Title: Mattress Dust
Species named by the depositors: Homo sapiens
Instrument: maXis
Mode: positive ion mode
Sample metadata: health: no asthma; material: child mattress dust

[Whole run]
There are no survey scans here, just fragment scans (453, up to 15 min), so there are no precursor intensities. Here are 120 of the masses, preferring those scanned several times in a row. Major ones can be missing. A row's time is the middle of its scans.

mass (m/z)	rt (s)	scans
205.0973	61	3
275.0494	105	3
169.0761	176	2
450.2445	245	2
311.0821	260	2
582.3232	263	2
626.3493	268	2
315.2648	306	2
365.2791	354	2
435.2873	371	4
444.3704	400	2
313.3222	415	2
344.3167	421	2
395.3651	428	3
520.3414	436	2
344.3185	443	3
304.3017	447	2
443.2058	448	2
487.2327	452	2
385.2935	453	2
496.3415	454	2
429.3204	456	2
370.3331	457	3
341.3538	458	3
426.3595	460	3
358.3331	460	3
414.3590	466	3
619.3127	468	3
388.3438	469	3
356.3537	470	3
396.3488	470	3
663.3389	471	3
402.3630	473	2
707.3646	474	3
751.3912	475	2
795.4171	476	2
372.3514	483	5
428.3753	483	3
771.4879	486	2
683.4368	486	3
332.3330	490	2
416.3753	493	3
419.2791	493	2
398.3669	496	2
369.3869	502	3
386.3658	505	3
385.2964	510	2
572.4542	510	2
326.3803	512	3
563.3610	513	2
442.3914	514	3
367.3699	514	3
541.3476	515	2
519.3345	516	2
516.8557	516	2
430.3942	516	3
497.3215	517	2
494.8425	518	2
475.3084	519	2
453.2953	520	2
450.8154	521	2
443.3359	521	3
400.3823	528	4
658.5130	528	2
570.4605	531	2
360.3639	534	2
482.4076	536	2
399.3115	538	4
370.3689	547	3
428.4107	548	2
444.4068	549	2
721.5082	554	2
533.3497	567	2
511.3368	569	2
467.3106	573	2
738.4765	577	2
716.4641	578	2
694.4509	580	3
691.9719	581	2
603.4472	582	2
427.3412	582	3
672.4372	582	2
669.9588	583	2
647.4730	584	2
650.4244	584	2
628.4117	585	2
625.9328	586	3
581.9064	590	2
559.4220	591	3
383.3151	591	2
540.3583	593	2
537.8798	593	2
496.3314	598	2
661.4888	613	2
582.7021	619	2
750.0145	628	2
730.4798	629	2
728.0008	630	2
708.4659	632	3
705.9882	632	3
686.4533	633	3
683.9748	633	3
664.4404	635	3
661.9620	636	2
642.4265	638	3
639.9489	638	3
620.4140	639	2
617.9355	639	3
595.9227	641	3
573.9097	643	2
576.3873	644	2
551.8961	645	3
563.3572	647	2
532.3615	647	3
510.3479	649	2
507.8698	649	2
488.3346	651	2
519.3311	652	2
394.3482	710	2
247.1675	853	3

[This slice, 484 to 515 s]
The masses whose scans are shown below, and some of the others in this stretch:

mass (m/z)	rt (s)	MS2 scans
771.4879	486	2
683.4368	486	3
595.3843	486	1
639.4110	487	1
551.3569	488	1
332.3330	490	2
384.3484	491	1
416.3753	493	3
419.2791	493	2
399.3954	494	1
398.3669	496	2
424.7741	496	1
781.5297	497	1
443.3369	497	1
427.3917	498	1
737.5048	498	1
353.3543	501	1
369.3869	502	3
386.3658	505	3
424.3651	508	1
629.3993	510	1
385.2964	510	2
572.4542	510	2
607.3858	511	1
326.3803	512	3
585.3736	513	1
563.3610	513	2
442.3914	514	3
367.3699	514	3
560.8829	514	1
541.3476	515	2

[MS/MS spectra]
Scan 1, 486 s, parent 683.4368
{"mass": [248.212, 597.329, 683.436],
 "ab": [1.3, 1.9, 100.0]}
[M+H]+ of C37H62O11; best candidate, uncertain: Dereplicator Identification - 26-deoxylaidlomycin, CCC(=O)OC(C(C)C(=O)O)C(C)C1OC2(CCC(C)(C3CCC(C)(C4OC(C5OC(C)(O)C(C)CC5C)CC4C)O3)O2)CC(O)C1C. A better scan would help confirm this. Estimated probability 0.60.
Peaks: m/z 683.436 C37H63O11+ (precursor) | m/z 597.329 C31H49O11+
Structure candidates for C37H62O11 [M+H]+, most likely first: Dereplicator Identification - 26-deoxylaidlomycin, CCC(=O)OC(C(C)C(=O)O)C(C)C1OC2(CCC(C)(C3CCC(C)(C4OC(C5OC(C)(O)C(C)CC5C)CC4C)O3)O2)CC(O)C1C, p=0.60 | CCC(=O)OC(C(C)C(=O)O)C(C)C1OC2(CCC1C)CCC(C)(C1CCC(C)(C3OC(C4OC(O)(CO)C(C)CC4C)CC3C)O1)O2 (in silico), p=0.03 | none of these, p=0.37

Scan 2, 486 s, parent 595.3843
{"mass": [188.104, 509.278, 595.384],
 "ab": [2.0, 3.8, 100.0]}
Tentative composition C33H55O9+. A better scan would help confirm this. Estimated probability 0.84.
Peaks: m/z 595.384 C33H55O9+ (precursor) | m/z 509.278 C27H41O9+
Structure candidates for C33H54O9 [M+H]+, most likely first: CC(C)CCC(O)C(C)C1C(OC2OC(CO)C(O)C(O)C2O)CC2C3CC=C4CC(O)CCC4(C)C3CC(=O)C21C, p=0.16 | none of these, p=0.84

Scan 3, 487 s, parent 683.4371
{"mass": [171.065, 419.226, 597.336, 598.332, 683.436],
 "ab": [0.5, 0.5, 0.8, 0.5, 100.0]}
Tentative composition C37H63O11+. A better scan would help confirm this. Estimated probability 0.87.
Peaks: m/z 683.436 C37H63O11+ (precursor) | m/z 419.226 C20H35O9+ | m/z 171.065 C8H11O4+

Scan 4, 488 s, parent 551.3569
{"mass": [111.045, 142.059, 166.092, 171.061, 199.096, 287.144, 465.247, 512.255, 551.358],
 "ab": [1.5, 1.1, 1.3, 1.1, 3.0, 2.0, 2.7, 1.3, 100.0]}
Tentative composition C31H51O8+. Estimated probability 0.81.
Peaks: m/z 551.358 C31H51O8+ (precursor) | m/z 465.247 C25H37O8+ | m/z 287.144 C21H19O+ | m/z 199.096 C10H15O4+ | m/z 111.045 C6H7O2+

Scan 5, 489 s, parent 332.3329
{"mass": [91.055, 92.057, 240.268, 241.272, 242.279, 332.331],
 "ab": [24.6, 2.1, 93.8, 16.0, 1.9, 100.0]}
Tentatively dodecyl-[(4-ethylphenyl)methyl]-dimethylazanium, CCCCCCCCCCCC[N+](C)(C)Cc1ccc(CC)cc1 or a related isomer (C23H42N, [M]+). A better scan would help confirm this. Estimated probability 0.54.
Peaks: m/z 332.331 C23H42N+ (precursor) | m/z 240.268 C16H34N+ | m/z 91.055 C7H7+

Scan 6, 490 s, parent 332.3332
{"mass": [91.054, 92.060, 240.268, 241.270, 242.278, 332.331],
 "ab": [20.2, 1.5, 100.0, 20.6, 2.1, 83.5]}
[M]+ of C23H42N: Benzyl-dimethyl-tetradecylammonium, CCCCCCCCCCCCCC[N+](C)(C)Cc1ccccc1, or an isomer much like it. Estimated probability 0.97. Class: Benzene and substituted derivatives.
Peaks: m/z 332.331 C23H42N+ (precursor) | m/z 240.268 C16H34N+ | m/z 91.054 C7H7+

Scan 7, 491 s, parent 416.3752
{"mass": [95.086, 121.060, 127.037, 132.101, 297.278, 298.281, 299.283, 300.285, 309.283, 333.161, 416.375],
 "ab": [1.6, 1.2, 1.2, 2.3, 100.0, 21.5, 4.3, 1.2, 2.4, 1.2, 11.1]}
Tentative composition C24H50NO4+. Estimated probability 0.75.
Peaks: m/z 416.375 C24H50NO4+ (precursor) | m/z 297.278 C19H37O2+
Structure candidates for C24H50NO4 [M]+, most likely first: CCCCCCCCCCCCCCCCC(=O)OCC[N+](C)(CCO)CCO (in silico), p=0.11 | none of these, p=0.89

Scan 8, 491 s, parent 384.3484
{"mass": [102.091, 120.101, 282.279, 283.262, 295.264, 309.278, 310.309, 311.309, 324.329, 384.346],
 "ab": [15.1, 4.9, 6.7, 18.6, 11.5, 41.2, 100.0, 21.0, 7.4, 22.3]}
Likely formula C23H45NO3 ([M+H]+, ion C23H46NO3+). Estimated probability 0.77.
Peaks: m/z 384.346 C23H46NO3+ (precursor) | m/z 324.329 C21H42NO+ | m/z 310.309 C20H40NO+ | m/z 309.278 C20H37O2+ | m/z 295.264 C19H35O2+ | m/z 283.262 C18H35O2+ | m/z 282.279 C18H36NO+ | m/z 120.101 C5H14NO2+ | m/z 102.091 C5H12NO+

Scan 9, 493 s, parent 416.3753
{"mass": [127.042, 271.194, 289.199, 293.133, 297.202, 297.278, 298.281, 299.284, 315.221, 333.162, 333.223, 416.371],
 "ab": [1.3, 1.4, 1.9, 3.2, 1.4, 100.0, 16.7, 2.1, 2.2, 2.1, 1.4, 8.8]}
Tentative composition C24H50NO4+. Estimated probability 0.75.
Peaks: m/z 416.371 C24H50NO4+ (precursor) | m/z 297.278 C19H37O2+
Structure candidates for C24H50NO4 [M]+, most likely first: CCCCCCCCCCCCCCCCC(=O)OCC[N+](C)(CCO)CCO (in silico), p=0.11 | none of these, p=0.89

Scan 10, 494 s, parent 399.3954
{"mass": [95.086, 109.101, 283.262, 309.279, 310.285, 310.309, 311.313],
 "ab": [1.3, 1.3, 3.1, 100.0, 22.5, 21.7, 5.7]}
The ion is C24H51N2O2+. A better scan would help confirm this. Some main peaks are unassigned, so the spectrum may be mixed.

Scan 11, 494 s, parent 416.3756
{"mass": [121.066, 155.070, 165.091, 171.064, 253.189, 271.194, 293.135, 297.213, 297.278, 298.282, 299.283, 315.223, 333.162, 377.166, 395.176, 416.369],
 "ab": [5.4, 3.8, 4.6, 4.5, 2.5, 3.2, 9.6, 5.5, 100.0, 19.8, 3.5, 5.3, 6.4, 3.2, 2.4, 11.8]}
Tentative composition C24H50NO4+. Estimated probability 0.75.
Peaks: m/z 416.369 C24H50NO4+ (precursor) | m/z 297.278 C19H37O2+ | m/z 165.091 C10H13O2+ | m/z 121.066 C8H9O+
Structure candidates for C24H50NO4 [M]+, most likely first: CCCCCCCCCCCCCCCCC(=O)OCC[N+](C)(CCO)CCO (in silico), p=0.11 | none of these, p=0.89

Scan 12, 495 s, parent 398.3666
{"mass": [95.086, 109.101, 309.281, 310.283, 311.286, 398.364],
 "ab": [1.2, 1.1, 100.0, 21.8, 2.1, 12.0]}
Tentatively CCCCCCCCC=CCCCCCCCC(=O)OCC[N+](C)(C)CCO or a related isomer (C24H48NO3, [M]+). Estimated probability 0.58.
Peaks: m/z 398.364 C24H48NO3+ (precursor) | m/z 309.281 C20H37O2+

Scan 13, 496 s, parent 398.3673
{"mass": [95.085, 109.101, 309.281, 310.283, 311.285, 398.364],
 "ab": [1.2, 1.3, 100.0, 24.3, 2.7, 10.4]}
Tentatively CCCCCCCCC=CCCCCCCCC(=O)OCC[N+](C)(C)CCO or a related isomer (C24H48NO3, [M]+). Estimated probability 0.58.
Peaks: m/z 398.364 C24H48NO3+ (precursor) | m/z 309.281 C20H37O2+

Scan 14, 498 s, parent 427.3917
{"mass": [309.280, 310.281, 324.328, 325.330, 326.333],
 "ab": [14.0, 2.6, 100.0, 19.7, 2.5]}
Tentatively carboxymethyl-dimethyl-[3-(octadecanoylamino)propyl]azanium, CCCCCCCCCCCCCCCCCC(=O)NCCC[N+](C)(C)CC(=O)[O-] or a related isomer (C25H50N2O3, [M+H]+). Estimated probability 0.69.
Peaks: m/z 324.328 C21H42NO+ | m/z 309.280 C20H37O2+

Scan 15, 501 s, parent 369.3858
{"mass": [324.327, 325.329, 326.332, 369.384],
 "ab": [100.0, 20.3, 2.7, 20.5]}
[M+H]+ of C23H48N2O; probably Stearamidopropyl dimethylamine, CCCCCCCCCCCCCCCCCC(=O)NCCCN(C)C or a near isomer. Estimated probability 0.80.
Peaks: m/z 369.384 C23H49N2O+ (precursor) | m/z 324.327 C21H42NO+

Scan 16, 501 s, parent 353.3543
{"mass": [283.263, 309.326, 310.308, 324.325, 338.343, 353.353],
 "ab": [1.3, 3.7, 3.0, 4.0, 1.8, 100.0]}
Tentative composition C22H45N2O+. Estimated probability 0.73.
Peaks: m/z 353.353 C22H45N2O+ (precursor) | m/z 324.325 C21H42NO+ | m/z 310.308 C20H40NO+ | m/z 309.326 C20H41N2+
Structure candidates for C22H44N2O [M+H]+, most likely first: 2-(2-heptadecyl-4,5-dihydroimidazol-1-yl)ethanol, CCCCCCCCCCCCCCCCCC1=NCCN1CCO, p=0.17 | none of these, p=0.83

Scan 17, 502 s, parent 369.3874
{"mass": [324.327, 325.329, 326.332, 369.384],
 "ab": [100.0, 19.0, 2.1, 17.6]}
[M+H]+ of C23H48N2O; probably Stearamidopropyl dimethylamine, CCCCCCCCCCCCCCCCCC(=O)NCCCN(C)C or a near isomer. Estimated probability 0.80.
Peaks: m/z 369.384 C23H49N2O+ (precursor) | m/z 324.327 C21H42NO+

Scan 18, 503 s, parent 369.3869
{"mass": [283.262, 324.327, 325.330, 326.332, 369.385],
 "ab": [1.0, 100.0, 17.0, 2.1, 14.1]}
[M+H]+ of C23H48N2O; probably Stearamidopropyl dimethylamine, CCCCCCCCCCCCCCCCCC(=O)NCCCN(C)C or a near isomer. Estimated probability 0.80.
Peaks: m/z 369.385 C23H49N2O+ (precursor) | m/z 324.327 C21H42NO+

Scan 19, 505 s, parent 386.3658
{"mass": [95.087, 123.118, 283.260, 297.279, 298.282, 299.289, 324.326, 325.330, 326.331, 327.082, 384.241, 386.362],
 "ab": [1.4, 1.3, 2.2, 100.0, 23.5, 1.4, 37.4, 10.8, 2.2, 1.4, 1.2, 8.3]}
The ion is C23H48NO3+. Estimated probability 0.91. Class: Fatty Acyls.
Peaks: m/z 386.362 C23H48NO3+ (precursor) | m/z 324.326 C21H42NO+ | m/z 297.279 C19H37O2+

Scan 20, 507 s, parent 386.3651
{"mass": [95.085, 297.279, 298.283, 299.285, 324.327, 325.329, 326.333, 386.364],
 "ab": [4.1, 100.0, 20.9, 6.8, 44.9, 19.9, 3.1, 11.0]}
The ion is C23H48NO3+. Estimated probability 0.91.
Peaks: m/z 386.364 C23H48NO3+ (precursor) | m/z 324.327 C21H42NO+ | m/z 297.279 C19H37O2+ | m/z 95.085 C7H11+

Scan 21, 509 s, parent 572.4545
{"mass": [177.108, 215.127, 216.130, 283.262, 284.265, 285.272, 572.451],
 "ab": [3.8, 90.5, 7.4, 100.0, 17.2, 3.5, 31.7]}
Tentative composition C32H62NO7+. Estimated probability 0.67.
Peaks: m/z 572.451 C32H62NO7+ (precursor) | m/z 283.262 C18H35O2+ | m/z 215.127 C11H19O4+
Structure candidates for C32H62NO7 [M]+, most likely first: CCCCCCCCCCCCCCCC(=O)OCC[N+](C)(CCO)CCOC(=O)CCCCCCCC(=O)O (in silico), p=0.14 | none of these, p=0.86

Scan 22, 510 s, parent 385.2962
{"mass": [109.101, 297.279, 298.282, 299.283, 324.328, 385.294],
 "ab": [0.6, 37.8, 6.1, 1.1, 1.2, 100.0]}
Candidate ion formulas, none certain: C23H37N4O+, score 0.12. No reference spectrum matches.

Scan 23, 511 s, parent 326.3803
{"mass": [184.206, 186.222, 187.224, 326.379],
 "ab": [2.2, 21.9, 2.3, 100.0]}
[M]+ of C22H48N: Didecyl-dimethylammonium, CCCCCCCCCC[N+](C)(C)CCCCCCCCCC, or an isomer much like it. Estimated probability 0.96.
Peaks: m/z 326.379 C22H48N+ (precursor) | m/z 186.222 C12H28N+ | m/z 184.206 C12H26N+

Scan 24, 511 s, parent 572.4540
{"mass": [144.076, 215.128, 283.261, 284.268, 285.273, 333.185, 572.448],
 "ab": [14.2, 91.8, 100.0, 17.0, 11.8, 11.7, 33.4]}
Tentative composition C32H62NO7+. Estimated probability 0.67.
Peaks: m/z 572.448 C32H62NO7+ (precursor) | m/z 283.261 C18H35O2+ | m/z 215.128 C11H19O4+
Structure candidates for C32H62NO7 [M]+, most likely first: CCCCCCCCCCCCCCCC(=O)OCC[N+](C)(CCO)CCOC(=O)CCCCCCCC(=O)O (in silico), p=0.14 | none of these, p=0.86

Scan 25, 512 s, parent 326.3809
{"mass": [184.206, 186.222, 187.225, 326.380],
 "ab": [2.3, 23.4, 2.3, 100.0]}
[M]+ of C22H48N; probably Didecyl-dimethylammonium, CCCCCCCCCC[N+](C)(C)CCCCCCCCCC or a near isomer. A better scan would help confirm this. Estimated probability 0.74.
Peaks: m/z 326.380 C22H48N+ (precursor) | m/z 186.222 C12H28N+ | m/z 184.206 C12H26N+
Structure candidates for C22H48N [M]+, most likely first: Didecyl-dimethylammonium, CCCCCCCCCC[N+](C)(C)CCCCCCCCCC, p=0.40 | dodecyl-dimethyl-octylazanium, CCCCCCCCCCCC[N+](C)(C)CCCCCCCC, p=0.04 | none of these, p=0.56

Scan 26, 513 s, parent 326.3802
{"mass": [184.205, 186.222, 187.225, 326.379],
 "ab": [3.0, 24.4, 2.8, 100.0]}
[M]+ of C22H48N: Didecyl-dimethylammonium, CCCCCCCCCC[N+](C)(C)CCCCCCCCCC, or an isomer much like it. Estimated probability 0.96.
Peaks: m/z 326.379 C22H48N+ (precursor) | m/z 186.222 C12H28N+ | m/z 184.205 C12H26N+

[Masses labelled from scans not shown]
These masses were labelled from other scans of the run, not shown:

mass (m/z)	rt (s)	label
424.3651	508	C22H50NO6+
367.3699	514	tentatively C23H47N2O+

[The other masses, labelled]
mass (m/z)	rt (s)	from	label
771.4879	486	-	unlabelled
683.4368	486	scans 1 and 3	tentatively Dereplicator Identification - 26-deoxylaidlomycin, C37H62O11 [M+H]+
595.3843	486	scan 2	tentatively C33H55O9+
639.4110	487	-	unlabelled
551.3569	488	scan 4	tentatively C31H51O8+
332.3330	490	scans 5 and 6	Benzyl-dimethyl-tetradecylammonium or an isomer, C23H42N [M]+, usually a lab contaminant
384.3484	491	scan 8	probably C23H45NO3 [M+H]+
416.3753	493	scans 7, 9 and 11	tentatively C24H50NO4+
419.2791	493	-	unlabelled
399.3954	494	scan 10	probably C24H51N2O2+ (the spectrum may be mixed)
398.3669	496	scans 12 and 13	tentatively CCCCCCCCC=CCCCCCCCC(=O)OCC[N+](C)(C)CCO or an isomer, C24H48NO3 [M]+, usually a lab contaminant
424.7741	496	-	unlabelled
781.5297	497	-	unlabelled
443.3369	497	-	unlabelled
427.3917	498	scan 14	tentatively carboxymethyl-dimethyl-[3-(octadecanoylamino)propyl]azanium or an isomer, C25H50N2O3 [M+H]+, usually a lab contaminant
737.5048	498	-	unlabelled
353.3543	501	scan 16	tentatively C22H45N2O+
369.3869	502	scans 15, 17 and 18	likely Stearamidopropyl dimethylamine or an isomer, C23H48N2O [M+H]+, usually a lab contaminant
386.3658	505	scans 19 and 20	C23H48NO3+
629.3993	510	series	probably a PEG-type polymer or detergent, one of a series 44.026 Da apart in neutral mass
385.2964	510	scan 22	unlabelled
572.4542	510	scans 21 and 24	tentatively C32H62NO7+
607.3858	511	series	probably a PEG-type polymer or detergent, one of a series 44.026 Da apart in neutral mass
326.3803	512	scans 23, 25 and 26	Didecyl-dimethylammonium or an isomer, C22H48N [M]+, usually a lab contaminant
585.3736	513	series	probably a PEG-type polymer or detergent, one of a series 44.026 Da apart in neutral mass
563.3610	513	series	probably a PEG-type polymer or detergent, one of a series 44.026 Da apart in neutral mass
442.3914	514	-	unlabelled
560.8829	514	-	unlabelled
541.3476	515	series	probably a PEG-type polymer or detergent, one of a series 44.026 Da apart in neutral mass